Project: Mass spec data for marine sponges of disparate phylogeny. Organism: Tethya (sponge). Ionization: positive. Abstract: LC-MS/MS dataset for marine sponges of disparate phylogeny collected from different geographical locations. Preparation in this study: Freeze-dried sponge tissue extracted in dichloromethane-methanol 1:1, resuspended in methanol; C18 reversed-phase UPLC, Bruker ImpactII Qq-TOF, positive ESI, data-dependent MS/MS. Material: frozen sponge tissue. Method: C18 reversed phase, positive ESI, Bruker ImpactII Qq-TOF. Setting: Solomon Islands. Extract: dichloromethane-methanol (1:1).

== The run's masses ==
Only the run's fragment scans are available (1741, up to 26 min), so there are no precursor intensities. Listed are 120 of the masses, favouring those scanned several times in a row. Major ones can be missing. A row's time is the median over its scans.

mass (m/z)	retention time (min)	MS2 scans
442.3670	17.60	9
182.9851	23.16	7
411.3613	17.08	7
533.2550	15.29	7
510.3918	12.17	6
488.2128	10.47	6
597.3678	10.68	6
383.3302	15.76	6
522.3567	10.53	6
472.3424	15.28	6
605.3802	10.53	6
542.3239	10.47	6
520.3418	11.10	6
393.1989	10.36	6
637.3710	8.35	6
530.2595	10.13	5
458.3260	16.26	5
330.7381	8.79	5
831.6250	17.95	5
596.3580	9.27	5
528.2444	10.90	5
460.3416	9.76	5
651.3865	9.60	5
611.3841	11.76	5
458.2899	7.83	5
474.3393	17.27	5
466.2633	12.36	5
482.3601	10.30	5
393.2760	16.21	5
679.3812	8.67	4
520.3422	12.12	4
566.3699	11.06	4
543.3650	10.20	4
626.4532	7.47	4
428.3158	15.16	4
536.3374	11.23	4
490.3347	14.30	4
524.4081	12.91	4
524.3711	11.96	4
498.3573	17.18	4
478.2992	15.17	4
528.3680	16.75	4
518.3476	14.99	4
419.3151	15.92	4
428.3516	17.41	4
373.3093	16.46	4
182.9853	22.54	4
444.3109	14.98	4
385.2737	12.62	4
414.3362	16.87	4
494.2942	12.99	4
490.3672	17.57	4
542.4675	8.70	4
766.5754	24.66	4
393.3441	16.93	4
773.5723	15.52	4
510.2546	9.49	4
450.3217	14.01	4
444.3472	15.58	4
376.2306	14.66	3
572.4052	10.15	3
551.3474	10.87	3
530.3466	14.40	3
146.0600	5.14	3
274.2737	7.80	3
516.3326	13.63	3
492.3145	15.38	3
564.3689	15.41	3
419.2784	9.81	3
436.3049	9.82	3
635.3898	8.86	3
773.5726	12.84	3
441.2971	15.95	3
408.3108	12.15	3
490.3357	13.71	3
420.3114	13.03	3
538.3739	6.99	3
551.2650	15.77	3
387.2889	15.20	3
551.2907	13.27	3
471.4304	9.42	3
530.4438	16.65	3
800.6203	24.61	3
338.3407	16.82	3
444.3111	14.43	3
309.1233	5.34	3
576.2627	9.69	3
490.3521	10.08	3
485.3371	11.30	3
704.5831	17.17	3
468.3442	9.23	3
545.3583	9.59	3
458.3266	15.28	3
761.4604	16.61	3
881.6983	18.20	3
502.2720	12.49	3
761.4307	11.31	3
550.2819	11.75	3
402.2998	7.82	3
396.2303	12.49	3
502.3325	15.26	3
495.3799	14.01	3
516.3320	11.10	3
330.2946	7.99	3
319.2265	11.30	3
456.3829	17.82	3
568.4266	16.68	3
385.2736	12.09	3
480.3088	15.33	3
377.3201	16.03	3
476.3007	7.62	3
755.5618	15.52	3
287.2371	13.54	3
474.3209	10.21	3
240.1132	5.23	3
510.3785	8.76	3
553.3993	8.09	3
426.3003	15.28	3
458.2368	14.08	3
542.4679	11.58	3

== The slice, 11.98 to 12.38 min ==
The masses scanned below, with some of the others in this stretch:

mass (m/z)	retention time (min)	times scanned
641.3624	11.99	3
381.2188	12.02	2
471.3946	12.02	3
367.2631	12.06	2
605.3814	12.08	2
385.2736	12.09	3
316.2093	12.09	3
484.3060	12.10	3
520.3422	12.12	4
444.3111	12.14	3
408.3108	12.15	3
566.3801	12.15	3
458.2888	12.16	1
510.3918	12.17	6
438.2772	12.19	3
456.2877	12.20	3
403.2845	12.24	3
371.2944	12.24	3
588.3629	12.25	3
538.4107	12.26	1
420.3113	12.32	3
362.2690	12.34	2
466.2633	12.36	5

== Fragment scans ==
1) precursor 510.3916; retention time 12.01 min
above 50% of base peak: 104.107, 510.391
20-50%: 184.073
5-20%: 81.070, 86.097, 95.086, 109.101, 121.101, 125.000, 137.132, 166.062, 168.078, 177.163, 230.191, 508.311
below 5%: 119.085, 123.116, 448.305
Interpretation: Tentative: LPC O-18:0 (C26H56NO6P, [M+H]+). The spectrum gives chain length, not branching or attachment site.
Fragment ions:
- 510.391 C26H57NO6P+ (precursor)
- 184.073 C5H15NO4P+
- 166.062 C5H13NO3P+
- 125.000 C2H6O4P+
- 104.107 C5H14NO+
- 86.097 C5H12N+

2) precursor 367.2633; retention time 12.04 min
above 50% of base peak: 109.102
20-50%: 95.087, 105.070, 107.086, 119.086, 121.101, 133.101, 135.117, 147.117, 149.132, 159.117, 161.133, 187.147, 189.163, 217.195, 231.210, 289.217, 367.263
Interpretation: Ion formula C25H35O2+; adduct and structure open.
Fragment ions:
- 289.217 C19H29O2+ loss of C6H6
- 231.210 C17H27+
- 217.195 C16H25+
- 189.163 C14H21+
- 187.147 C14H19+
- 161.133 C12H17+
- 159.117 C12H15+
- 149.132 C11H17+
- 147.117 C11H15+
- 133.101 C10H13+
- 119.086 C9H11+
- 109.102 C8H13+
- 107.086 C8H11+
- 105.070 C8H9+
- 95.087 C7H11+

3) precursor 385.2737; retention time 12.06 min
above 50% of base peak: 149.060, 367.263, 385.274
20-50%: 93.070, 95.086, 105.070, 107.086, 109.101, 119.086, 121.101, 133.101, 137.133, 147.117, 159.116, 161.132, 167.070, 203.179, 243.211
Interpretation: Ion formula C25H37O3+; adduct and structure open.
Fragment ions:
- 385.274 C25H37O3+ (precursor)
- 367.263 C25H35O2+ loss of H2O
- 243.211 C18H27+
- 203.179 C15H23+
- 167.070 C9H11O3+
- 161.132 C12H17+
- 159.116 C12H15+
- 149.060 C9H9O2+
- 147.117 C11H15+
- 133.101 C10H13+
- 119.086 C9H11+
- 109.101 C8H13+
- 107.086 C8H11+
- 105.070 C8H9+
- 95.086 C7H11+
- 93.070 C7H9+

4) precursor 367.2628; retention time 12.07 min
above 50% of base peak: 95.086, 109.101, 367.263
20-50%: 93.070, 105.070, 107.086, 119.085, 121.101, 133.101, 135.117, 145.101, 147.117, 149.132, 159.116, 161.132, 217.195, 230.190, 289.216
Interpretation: Best ion formula, uncertain: C25H35O2+.
Fragment ions:
- 367.263 C25H35O2+ (precursor)
- 289.216 C19H29O2+ loss of C6H6
- 217.195 C16H25+
- 161.132 C12H17+
- 159.116 C12H15+
- 149.132 C11H17+
- 147.117 C11H15+
- 145.101 C11H13+
- 133.101 C10H13+
- 119.085 C9H11+
- 109.101 C8H13+
- 107.086 C8H11+
- 105.070 C8H9+
- 95.086 C7H11+
- 93.070 C7H9+

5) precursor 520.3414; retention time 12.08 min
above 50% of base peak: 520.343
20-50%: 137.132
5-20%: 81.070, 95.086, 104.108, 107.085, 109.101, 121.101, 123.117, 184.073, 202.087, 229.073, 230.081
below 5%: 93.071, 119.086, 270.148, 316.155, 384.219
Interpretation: Level 3: LPC 18:2 | C26H50NO7P | [M+H]+. The chain is known only by its carbons and double bonds.
Fragment ions:
- 520.343 C26H51NO7P+ (precursor)
- 270.148 C17H20NO2+
- 230.081 C13H12NO3+
- 202.087 C12H12NO2+
- 184.073 C5H15NO4P+
- 119.086 C9H11+
- 109.101 C8H13+
- 107.085 C8H11+
- 104.108 C5H14NO+
- 95.086 C7H11+
- 93.071 C7H9+
- 81.070 C6H9+

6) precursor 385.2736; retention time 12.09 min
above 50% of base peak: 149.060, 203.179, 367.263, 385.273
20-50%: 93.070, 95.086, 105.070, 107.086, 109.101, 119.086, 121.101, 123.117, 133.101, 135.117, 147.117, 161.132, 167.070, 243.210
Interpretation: Ion formula C25H37O3+; adduct and structure open.
Fragment ions:
- 385.273 C25H37O3+ (precursor)
- 367.263 C25H35O2+ loss of H2O
- 243.210 C18H27+
- 203.179 C15H23+
- 167.070 C9H11O3+
- 161.132 C12H17+
- 149.060 C9H9O2+
- 147.117 C11H15+
- 133.101 C10H13+
- 119.086 C9H11+
- 109.101 C8H13+
- 107.086 C8H11+
- 105.070 C8H9+
- 95.086 C7H11+
- 93.070 C7H9+

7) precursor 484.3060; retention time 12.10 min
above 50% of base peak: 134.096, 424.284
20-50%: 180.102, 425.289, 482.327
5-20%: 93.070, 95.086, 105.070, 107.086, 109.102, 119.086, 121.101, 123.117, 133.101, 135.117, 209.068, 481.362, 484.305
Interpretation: C29H42NO5+; most likely C29H41NO5 as [M+H]+. No structure assigned.
Fragment ions:
- 484.305 C29H42NO5+ (precursor)
- 424.284 C27H38NO3+ loss of C2H4O2
- 180.102 C10H14NO2+
- 134.096 C9H12N+
- 133.101 C10H13+
- 119.086 C9H11+
- 109.102 C8H13+
- 107.086 C8H11+
- 105.070 C8H9+
- 95.086 C7H11+
- 93.070 C7H9+

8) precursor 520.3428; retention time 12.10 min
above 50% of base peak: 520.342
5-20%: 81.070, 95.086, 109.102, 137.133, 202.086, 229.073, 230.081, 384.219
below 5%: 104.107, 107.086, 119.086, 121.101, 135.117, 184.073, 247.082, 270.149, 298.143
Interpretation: Low-mass fragments fit 119.086 C9H11+, 109.102 C8H13+, 107.086 C8H11+, 104.107 C5H14NO+, 95.086 C7H11+, 81.070 C6H9+. Possible markers: 104.107 (choline). Tentative formulas, best first: C33H46NO4+, score 0.33. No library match.

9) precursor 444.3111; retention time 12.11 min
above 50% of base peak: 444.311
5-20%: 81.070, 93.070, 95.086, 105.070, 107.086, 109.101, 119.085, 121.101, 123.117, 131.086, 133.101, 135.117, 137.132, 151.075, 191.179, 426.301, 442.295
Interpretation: C27H42NO4+; most likely C27H41NO4 as [M+H]+. No structure assigned.
Fragment ions:
- 444.311 C27H42NO4+ (precursor)
- 426.301 C27H40NO3+ loss of H2O
- 191.179 C14H23+
- 151.075 C9H11O2+
- 133.101 C10H13+
- 131.086 C10H11+
- 119.085 C9H11+
- 109.101 C8H13+
- 107.086 C8H11+
- 105.070 C8H9+
- 95.086 C7H11+
- 93.070 C7H9+
- 81.070 C6H9+

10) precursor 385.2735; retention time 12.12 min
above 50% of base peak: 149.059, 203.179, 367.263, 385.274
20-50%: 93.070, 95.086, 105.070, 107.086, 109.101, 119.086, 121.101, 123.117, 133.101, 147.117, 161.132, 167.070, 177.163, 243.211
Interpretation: Ion formula C25H37O3+; adduct and structure open. Likely class: Prenol lipids.
Fragment ions:
- 385.274 C25H37O3+ (precursor)
- 367.263 C25H35O2+ loss of H2O
- 243.211 C18H27+
- 203.179 C15H23+
- 177.163 C13H21+
- 167.070 C9H11O3+
- 161.132 C12H17+
- 149.059 C9H9O2+
- 147.117 C11H15+
- 133.101 C10H13+
- 119.086 C9H11+
- 109.101 C8H13+
- 107.086 C8H11+
- 105.070 C8H9+
- 95.086 C7H11+
- 93.070 C7H9+

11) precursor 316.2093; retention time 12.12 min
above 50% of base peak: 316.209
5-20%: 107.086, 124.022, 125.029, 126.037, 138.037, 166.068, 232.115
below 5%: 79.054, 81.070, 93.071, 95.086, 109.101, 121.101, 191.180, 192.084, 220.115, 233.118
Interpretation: Best ion formula, uncertain: C20H30NS+.
Fragment ions:
- 316.209 C20H30NS+ (precursor)
- 232.115 C14H18NS+ loss of C6H12
- 220.115 C13H18NS+ loss of C7H12
- 192.084 C11H14NS+
- 191.180 C14H23+
- 166.068 C9H12NS+
- 138.037 C7H8NS+
- 126.037 C6H8NS+
- 124.022 C6H6NS+
- 109.101 C8H13+
- 107.086 C8H11+
- 95.086 C7H11+
- 93.071 C7H9+
- 81.070 C6H9+
- 79.054 C6H7+

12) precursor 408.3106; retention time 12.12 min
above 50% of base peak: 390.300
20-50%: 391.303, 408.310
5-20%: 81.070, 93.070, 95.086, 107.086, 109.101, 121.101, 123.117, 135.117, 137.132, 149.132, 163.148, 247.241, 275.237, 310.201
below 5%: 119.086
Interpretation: C24H42NO4+; most likely C24H41NO4 as [M+H]+. No structure assigned.
Fragment ions:
- 408.310 C24H42NO4+ (precursor)
- 390.300 C24H40NO3+ loss of H2O
- 310.201 C17H28NO4+ loss of C7H14
- 275.237 C19H31O+
- 247.241 C18H31+
- 163.148 C12H19+
- 149.132 C11H17+
- 119.086 C9H11+
- 109.101 C8H13+
- 107.086 C8H11+
- 95.086 C7H11+
- 93.070 C7H9+
- 81.070 C6H9+

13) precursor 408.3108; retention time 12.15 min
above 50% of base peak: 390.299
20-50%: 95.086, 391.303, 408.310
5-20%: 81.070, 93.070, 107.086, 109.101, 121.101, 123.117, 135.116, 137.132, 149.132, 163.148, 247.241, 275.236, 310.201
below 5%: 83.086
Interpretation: C24H42NO4+; most likely C24H41NO4 as [M+H]+. No structure assigned.
Fragment ions:
- 408.310 C24H42NO4+ (precursor)
- 390.299 C24H40NO3+ loss of H2O
- 310.201 C17H28NO4+ loss of C7H14
- 275.236 C19H31O+
- 247.241 C18H31+
- 163.148 C12H19+
- 149.132 C11H17+
- 109.101 C8H13+
- 107.086 C8H11+
- 95.086 C7H11+
- 93.070 C7H9+
- 83.086 C6H11+
- 81.070 C6H9+

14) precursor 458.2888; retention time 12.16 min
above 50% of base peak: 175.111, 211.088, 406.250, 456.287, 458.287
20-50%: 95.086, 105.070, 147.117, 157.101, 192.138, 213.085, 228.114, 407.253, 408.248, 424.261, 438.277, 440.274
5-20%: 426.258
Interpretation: Best ion formula, uncertain: C27H40NO5+. This spectrum alone may not be enough to confirm it.
Fragment ions:
- 458.287 C27H40NO5+ (precursor)
- 192.138 C12H18NO+
- 175.111 C12H15O+
- 157.101 C12H13+
- 147.117 C11H15+
- 105.070 C8H9+
- 95.086 C7H11+

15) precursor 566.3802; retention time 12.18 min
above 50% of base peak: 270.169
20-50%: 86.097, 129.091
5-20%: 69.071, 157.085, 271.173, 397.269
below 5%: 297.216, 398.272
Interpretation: Low-mass fragments fit 86.097 C5H12N+, 69.071 C5H9+. Possible markers: 86.097 (leucine or isoleucine immonium). No formula scored well. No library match.

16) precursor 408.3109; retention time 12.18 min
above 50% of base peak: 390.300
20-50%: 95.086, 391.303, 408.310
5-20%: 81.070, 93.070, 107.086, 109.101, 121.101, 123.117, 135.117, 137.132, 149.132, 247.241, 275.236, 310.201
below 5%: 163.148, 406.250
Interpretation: C24H42NO4+; most likely C24H41NO4 as [M+H]+. No structure assigned.
Fragment ions:
- 408.310 C24H42NO4+ (precursor)
- 390.300 C24H40NO3+ loss of H2O
- 310.201 C17H28NO4+ loss of C7H14
- 275.236 C19H31O+
- 247.241 C18H31+
- 163.148 C12H19+
- 149.132 C11H17+
- 109.101 C8H13+
- 107.086 C8H11+
- 95.086 C7H11+
- 93.070 C7H9+
- 81.070 C6H9+

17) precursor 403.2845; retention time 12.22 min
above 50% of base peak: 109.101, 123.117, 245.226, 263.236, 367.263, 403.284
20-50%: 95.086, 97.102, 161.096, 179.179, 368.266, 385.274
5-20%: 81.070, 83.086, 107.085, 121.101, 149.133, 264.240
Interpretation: Ion formula C25H39O4+; adduct and structure open.
Fragment ions:
- 403.284 C25H39O4+ (precursor)
- 385.274 C25H37O3+ loss of H2O
- 367.263 C25H35O2+ loss of 2 H2O
- 263.236 C18H31O+
- 245.226 C18H29+
- 179.179 C13H23+
- 161.096 C11H13O+
- 149.133 C11H17+
- 109.101 C8H13+
- 107.085 C8H11+
- 97.102 C7H13+
- 95.086 C7H11+
- 83.086 C6H11+
- 81.070 C6H9+

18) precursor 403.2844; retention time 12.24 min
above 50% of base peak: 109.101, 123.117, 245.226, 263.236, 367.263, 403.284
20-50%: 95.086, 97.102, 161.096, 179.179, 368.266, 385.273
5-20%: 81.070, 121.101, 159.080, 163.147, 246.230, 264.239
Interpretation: Ion formula C25H39O4+; adduct and structure open.
Fragment ions:
- 403.284 C25H39O4+ (precursor)
- 385.273 C25H37O3+ loss of H2O
- 367.263 C25H35O2+ loss of 2 H2O
- 263.236 C18H31O+
- 245.226 C18H29+
- 179.179 C13H23+
- 163.147 C12H19+
- 161.096 C11H13O+
- 159.080 C11H11O+
- 109.101 C8H13+
- 97.102 C7H13+
- 95.086 C7H11+
- 81.070 C6H9+

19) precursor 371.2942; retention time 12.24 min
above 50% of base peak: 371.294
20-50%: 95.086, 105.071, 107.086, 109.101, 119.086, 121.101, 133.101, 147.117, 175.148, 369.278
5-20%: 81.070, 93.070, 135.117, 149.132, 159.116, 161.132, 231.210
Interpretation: Low-mass fragments fit 149.132 C11H17+, 147.117 C11H15+, 133.101 C10H13+, 119.086 C9H11+, 109.101 C8H13+, 107.086 C8H11+, 105.071 C8H9+, 95.086 C7H11+, 93.070 C7H9+, 81.070 C6H9+. No formula scored well. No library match.

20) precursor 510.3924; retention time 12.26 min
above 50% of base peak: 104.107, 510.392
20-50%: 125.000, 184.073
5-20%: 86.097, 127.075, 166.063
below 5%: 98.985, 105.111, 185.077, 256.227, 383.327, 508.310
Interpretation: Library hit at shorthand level: LPC O-18:0 | C26H56NO6P | [M+H]+. The spectrum gives chain length, not branching or attachment site.
Fragment ions:
- 510.392 C26H57NO6P+ (precursor)
- 184.073 C5H15NO4P+
- 166.063 C5H13NO3P+
- 125.000 C2H6O4P+
- 104.107 C5H14NO+
- 98.985 H4O4P+
- 86.097 C5H12N+

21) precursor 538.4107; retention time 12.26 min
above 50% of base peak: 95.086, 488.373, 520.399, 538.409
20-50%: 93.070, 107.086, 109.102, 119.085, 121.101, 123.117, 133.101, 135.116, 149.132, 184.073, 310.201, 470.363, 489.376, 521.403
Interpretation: Formula only (level 4): C31H55NO6, [M+H]+.
Fragment ions:
- 538.409 C31H56NO6+ (precursor)
- 520.399 C31H54NO5+ loss of H2O
- 488.373 C30H50NO4+
- 470.363 C30H48NO3+
- 310.201 C17H28NO4+
- 149.132 C11H17+
- 133.101 C10H13+
- 119.085 C9H11+
- 109.102 C8H13+
- 107.086 C8H11+
- 95.086 C7H11+
- 93.070 C7H9+

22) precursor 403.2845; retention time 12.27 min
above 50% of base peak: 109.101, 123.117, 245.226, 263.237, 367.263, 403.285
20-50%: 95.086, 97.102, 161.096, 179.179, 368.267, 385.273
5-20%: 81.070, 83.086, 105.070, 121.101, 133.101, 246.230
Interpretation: Ion formula C25H39O4+; adduct and structure open.
Fragment ions:
- 403.285 C25H39O4+ (precursor)
- 385.273 C25H37O3+ loss of H2O
- 367.263 C25H35O2+ loss of 2 H2O
- 263.237 C18H31O+
- 245.226 C18H29+
- 179.179 C13H23+
- 161.096 C11H13O+
- 133.101 C10H13+
- 109.101 C8H13+
- 105.070 C8H9+
- 97.102 C7H13+
- 95.086 C7H11+
- 83.086 C6H11+
- 81.070 C6H9+

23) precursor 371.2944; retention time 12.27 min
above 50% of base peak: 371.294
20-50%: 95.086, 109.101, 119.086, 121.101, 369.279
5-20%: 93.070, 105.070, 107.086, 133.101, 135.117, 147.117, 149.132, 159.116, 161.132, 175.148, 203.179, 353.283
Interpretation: Precursor ion composition C25H39O2+; no structure assigned.
Fragment ions:
- 371.294 C25H39O2+ (precursor)
- 353.283 C25H37O+ loss of H2O
- 203.179 C15H23+
- 175.148 C13H19+
- 161.132 C12H17+
- 159.116 C12H15+
- 149.132 C11H17+
- 147.117 C11H15+
- 133.101 C10H13+
- 119.086 C9H11+
- 109.101 C8H13+
- 107.086 C8H11+
- 105.070 C8H9+
- 95.086 C7H11+
- 93.070 C7H9+

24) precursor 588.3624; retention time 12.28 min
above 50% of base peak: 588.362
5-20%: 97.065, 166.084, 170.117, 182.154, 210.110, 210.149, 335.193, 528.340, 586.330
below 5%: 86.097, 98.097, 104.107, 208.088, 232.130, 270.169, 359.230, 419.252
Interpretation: Losses from the precursor: C2H4O2 to 528.340. Low-mass fragments fit 104.107 C5H14NO+, 98.097 C6H12N+, 86.097 C5H12N+. Possible markers: 104.107 (choline), 86.097 (leucine or isoleucine immonium). No formula scored well. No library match.

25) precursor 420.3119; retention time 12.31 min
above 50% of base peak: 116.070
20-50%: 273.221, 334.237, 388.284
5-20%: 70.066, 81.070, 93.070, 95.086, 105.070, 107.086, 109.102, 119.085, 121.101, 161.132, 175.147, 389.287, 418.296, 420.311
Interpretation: C25H42NO4+; most likely C25H41NO4 as [M+H]+. No structure assigned.
Fragment ions:
- 420.311 C25H42NO4+ (precursor)
- 388.284 C24H38NO3+ loss of CH4O
- 334.237 C20H32NO3+ loss of C5H10O
- 273.221 C19H29O+
- 175.147 C13H19+
- 161.132 C12H17+
- 119.085 C9H11+
- 116.070 C5H10NO2+
- 109.102 C8H13+
- 107.086 C8H11+
- 105.070 C8H9+
- 95.086 C7H11+
- 93.070 C7H9+
- 81.070 C6H9+
- 70.066 C4H8N+

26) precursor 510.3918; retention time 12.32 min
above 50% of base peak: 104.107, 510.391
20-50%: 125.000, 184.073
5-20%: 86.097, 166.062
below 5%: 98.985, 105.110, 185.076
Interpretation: C26H56NO6P, seen as [M+H]+: LPC O-18:0. The spectrum gives chain length, not branching or attachment site.
Fragment ions:
- 510.391 C26H57NO6P+ (precursor)
- 184.073 C5H15NO4P+
- 166.062 C5H13NO3P+
- 125.000 C2H6O4P+
- 104.107 C5H14NO+
- 98.985 H4O4P+
- 86.097 C5H12N+

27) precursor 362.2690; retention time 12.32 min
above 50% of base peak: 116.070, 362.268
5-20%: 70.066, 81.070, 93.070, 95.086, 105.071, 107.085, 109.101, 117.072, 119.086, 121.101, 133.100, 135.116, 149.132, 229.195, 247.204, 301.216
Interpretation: C22H36NO3+; most likely C22H35NO3 as [M+H]+. No structure assigned.
Fragment ions:
- 362.268 C22H36NO3+ (precursor)
- 301.216 C20H29O2+ loss of C2H7NO
- 247.204 C17H27O+
- 229.195 C17H25+
- 149.132 C11H17+
- 133.100 C10H13+
- 119.086 C9H11+
- 116.070 C5H10NO2+
- 109.101 C8H13+
- 107.085 C8H11+
- 105.071 C8H9+
- 95.086 C7H11+
- 93.070 C7H9+
- 81.070 C6H9+
- 70.066 C4H8N+

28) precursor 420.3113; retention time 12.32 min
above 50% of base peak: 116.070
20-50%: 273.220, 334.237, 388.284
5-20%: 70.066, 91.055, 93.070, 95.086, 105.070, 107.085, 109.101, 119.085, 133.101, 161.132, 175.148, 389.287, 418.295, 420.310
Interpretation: C25H42NO4+; most likely C25H41NO4 as [M+H]+. No structure assigned.
Fragment ions:
- 420.310 C25H42NO4+ (precursor)
- 388.284 C24H38NO3+ loss of CH4O
- 334.237 C20H32NO3+ loss of C5H10O
- 273.220 C19H29O+
- 175.148 C13H19+
- 161.132 C12H17+
- 133.101 C10H13+
- 119.085 C9H11+
- 116.070 C5H10NO2+
- 109.101 C8H13+
- 107.085 C8H11+
- 105.070 C8H9+
- 95.086 C7H11+
- 93.070 C7H9+
- 91.055 C7H7+
- 70.066 C4H8N+

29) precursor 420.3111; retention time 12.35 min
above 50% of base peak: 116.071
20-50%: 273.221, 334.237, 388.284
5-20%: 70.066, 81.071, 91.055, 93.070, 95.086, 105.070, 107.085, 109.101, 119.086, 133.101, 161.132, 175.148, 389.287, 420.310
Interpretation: C25H42NO4+; most likely C25H41NO4 as [M+H]+. No structure assigned.
Fragment ions:
- 420.310 C25H42NO4+ (precursor)
- 388.284 C24H38NO3+ loss of CH4O
- 334.237 C20H32NO3+ loss of C5H10O
- 273.221 C19H29O+
- 175.148 C13H19+
- 161.132 C12H17+
- 133.101 C10H13+
- 119.086 C9H11+
- 116.071 C5H10NO2+
- 109.101 C8H13+
- 107.085 C8H11+
- 105.070 C8H9+
- 95.086 C7H11+
- 93.070 C7H9+
- 91.055 C7H7+
- 81.071 C6H9+
- 70.066 C4H8N+

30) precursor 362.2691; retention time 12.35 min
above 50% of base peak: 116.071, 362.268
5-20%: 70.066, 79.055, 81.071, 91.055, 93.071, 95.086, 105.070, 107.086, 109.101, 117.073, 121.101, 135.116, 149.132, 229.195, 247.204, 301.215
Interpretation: C22H36NO3+; most likely C22H35NO3 as [M+H]+. No structure assigned.
Fragment ions:
- 362.268 C22H36NO3+ (precursor)
- 301.215 C20H29O2+ loss of C2H7NO
- 247.204 C17H27O+
- 229.195 C17H25+
- 149.132 C11H17+
- 116.071 C5H10NO2+
- 109.101 C8H13+
- 107.086 C8H11+
- 105.070 C8H9+
- 95.086 C7H11+
- 93.071 C7H9+
- 91.055 C7H7+
- 81.071 C6H9+
- 79.055 C6H7+
- 70.066 C4H8N+

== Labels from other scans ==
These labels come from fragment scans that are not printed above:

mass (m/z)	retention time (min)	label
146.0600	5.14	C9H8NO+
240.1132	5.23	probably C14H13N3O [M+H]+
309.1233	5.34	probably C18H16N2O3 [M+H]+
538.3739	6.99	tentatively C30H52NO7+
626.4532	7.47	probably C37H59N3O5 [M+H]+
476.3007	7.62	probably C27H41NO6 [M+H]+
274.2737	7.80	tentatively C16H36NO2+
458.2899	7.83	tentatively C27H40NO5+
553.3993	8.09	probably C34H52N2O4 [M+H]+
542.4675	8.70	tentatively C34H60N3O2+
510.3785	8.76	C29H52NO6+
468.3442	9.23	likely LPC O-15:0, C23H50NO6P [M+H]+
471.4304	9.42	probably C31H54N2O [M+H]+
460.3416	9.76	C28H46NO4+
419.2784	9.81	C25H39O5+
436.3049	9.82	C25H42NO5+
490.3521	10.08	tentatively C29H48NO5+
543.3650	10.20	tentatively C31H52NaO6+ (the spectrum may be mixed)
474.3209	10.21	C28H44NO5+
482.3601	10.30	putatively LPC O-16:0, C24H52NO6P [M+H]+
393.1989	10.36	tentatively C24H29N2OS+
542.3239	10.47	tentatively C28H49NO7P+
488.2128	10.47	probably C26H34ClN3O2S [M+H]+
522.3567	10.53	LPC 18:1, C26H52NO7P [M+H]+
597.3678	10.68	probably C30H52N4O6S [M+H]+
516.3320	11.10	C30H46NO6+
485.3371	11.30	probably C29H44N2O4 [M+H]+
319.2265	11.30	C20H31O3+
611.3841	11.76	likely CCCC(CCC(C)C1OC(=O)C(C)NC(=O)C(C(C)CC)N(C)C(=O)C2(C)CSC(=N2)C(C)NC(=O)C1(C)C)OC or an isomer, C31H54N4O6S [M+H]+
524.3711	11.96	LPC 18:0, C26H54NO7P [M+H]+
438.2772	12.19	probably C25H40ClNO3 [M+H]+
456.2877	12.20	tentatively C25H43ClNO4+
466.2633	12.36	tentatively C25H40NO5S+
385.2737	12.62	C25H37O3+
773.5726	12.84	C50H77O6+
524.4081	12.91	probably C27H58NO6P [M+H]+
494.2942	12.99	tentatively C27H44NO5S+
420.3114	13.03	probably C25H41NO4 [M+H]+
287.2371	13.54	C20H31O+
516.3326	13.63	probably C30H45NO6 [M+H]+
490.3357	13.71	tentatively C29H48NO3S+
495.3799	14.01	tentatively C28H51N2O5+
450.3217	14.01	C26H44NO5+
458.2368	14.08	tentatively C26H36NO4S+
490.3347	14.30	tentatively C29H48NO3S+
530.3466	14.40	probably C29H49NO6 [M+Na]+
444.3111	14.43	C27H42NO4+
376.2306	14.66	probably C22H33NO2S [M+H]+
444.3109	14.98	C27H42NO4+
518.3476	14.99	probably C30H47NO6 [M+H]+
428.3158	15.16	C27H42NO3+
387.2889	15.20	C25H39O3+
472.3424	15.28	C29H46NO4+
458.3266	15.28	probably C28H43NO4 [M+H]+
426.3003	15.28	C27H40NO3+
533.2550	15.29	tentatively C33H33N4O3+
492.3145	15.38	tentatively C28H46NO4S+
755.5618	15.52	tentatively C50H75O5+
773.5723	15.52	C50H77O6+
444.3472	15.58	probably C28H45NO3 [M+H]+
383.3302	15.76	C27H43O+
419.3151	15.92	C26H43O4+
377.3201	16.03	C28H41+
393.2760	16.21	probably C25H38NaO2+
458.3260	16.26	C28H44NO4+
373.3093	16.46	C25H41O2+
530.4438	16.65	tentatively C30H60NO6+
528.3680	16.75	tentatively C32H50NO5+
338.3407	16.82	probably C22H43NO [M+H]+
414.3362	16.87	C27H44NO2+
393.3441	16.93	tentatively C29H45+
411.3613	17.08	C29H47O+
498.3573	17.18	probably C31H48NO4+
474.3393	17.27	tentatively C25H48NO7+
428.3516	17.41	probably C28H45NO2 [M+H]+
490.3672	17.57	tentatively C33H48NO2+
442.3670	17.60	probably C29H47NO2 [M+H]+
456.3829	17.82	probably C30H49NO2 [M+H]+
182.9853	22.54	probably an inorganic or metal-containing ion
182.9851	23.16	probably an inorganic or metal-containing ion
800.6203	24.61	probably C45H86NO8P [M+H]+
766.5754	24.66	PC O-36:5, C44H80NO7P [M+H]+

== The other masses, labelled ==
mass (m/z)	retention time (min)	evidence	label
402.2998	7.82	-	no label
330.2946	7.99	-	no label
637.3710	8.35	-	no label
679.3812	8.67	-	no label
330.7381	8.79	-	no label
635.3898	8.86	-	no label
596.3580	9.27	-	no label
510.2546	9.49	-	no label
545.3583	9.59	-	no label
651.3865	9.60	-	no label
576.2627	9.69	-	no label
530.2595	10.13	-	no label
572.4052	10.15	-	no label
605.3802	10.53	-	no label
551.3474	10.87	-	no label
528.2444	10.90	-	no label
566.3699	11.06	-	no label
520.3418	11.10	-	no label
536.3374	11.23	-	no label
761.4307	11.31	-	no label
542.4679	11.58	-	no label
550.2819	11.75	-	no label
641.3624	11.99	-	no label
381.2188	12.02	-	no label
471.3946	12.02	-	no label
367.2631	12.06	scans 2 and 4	C25H35O2+
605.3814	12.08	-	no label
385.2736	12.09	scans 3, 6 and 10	C25H37O3+
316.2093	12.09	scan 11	tentatively C20H30NS+
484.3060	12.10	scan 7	probably C29H41NO5 [M+H]+
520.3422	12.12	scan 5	LPC 18:2, C26H50NO7P [M+H]+
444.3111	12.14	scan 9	probably C27H41NO4 [M+H]+
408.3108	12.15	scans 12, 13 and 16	probably C24H41NO4 [M+H]+
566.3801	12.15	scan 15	no label
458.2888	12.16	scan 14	tentatively C27H40NO5+
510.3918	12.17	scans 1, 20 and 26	putatively LPC O-18:0, C26H56NO6P [M+H]+
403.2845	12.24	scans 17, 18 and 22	C25H39O4+
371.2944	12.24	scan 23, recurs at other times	C25H39O2+ (perhaps background, or a peak's tail)
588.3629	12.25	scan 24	no label
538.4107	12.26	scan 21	probably C31H55NO6 [M+H]+
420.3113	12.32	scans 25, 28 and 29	probably C25H41NO4 [M+H]+
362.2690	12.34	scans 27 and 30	probably C22H35NO3 [M+H]+
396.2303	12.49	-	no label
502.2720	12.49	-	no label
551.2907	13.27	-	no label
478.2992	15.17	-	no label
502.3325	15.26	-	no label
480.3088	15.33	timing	probably [M+Na]+ of the molecule that gives 458.3266 (C28H43NO4)
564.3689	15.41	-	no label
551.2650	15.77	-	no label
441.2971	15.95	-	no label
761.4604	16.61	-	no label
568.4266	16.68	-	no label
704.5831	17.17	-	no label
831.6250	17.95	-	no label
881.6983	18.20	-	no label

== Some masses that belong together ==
- At 15.28 min, 2 masses probably come from one molecule, C28H43NO4: 458.3266 [M+H]+ and 480.3088 [M+Na]+.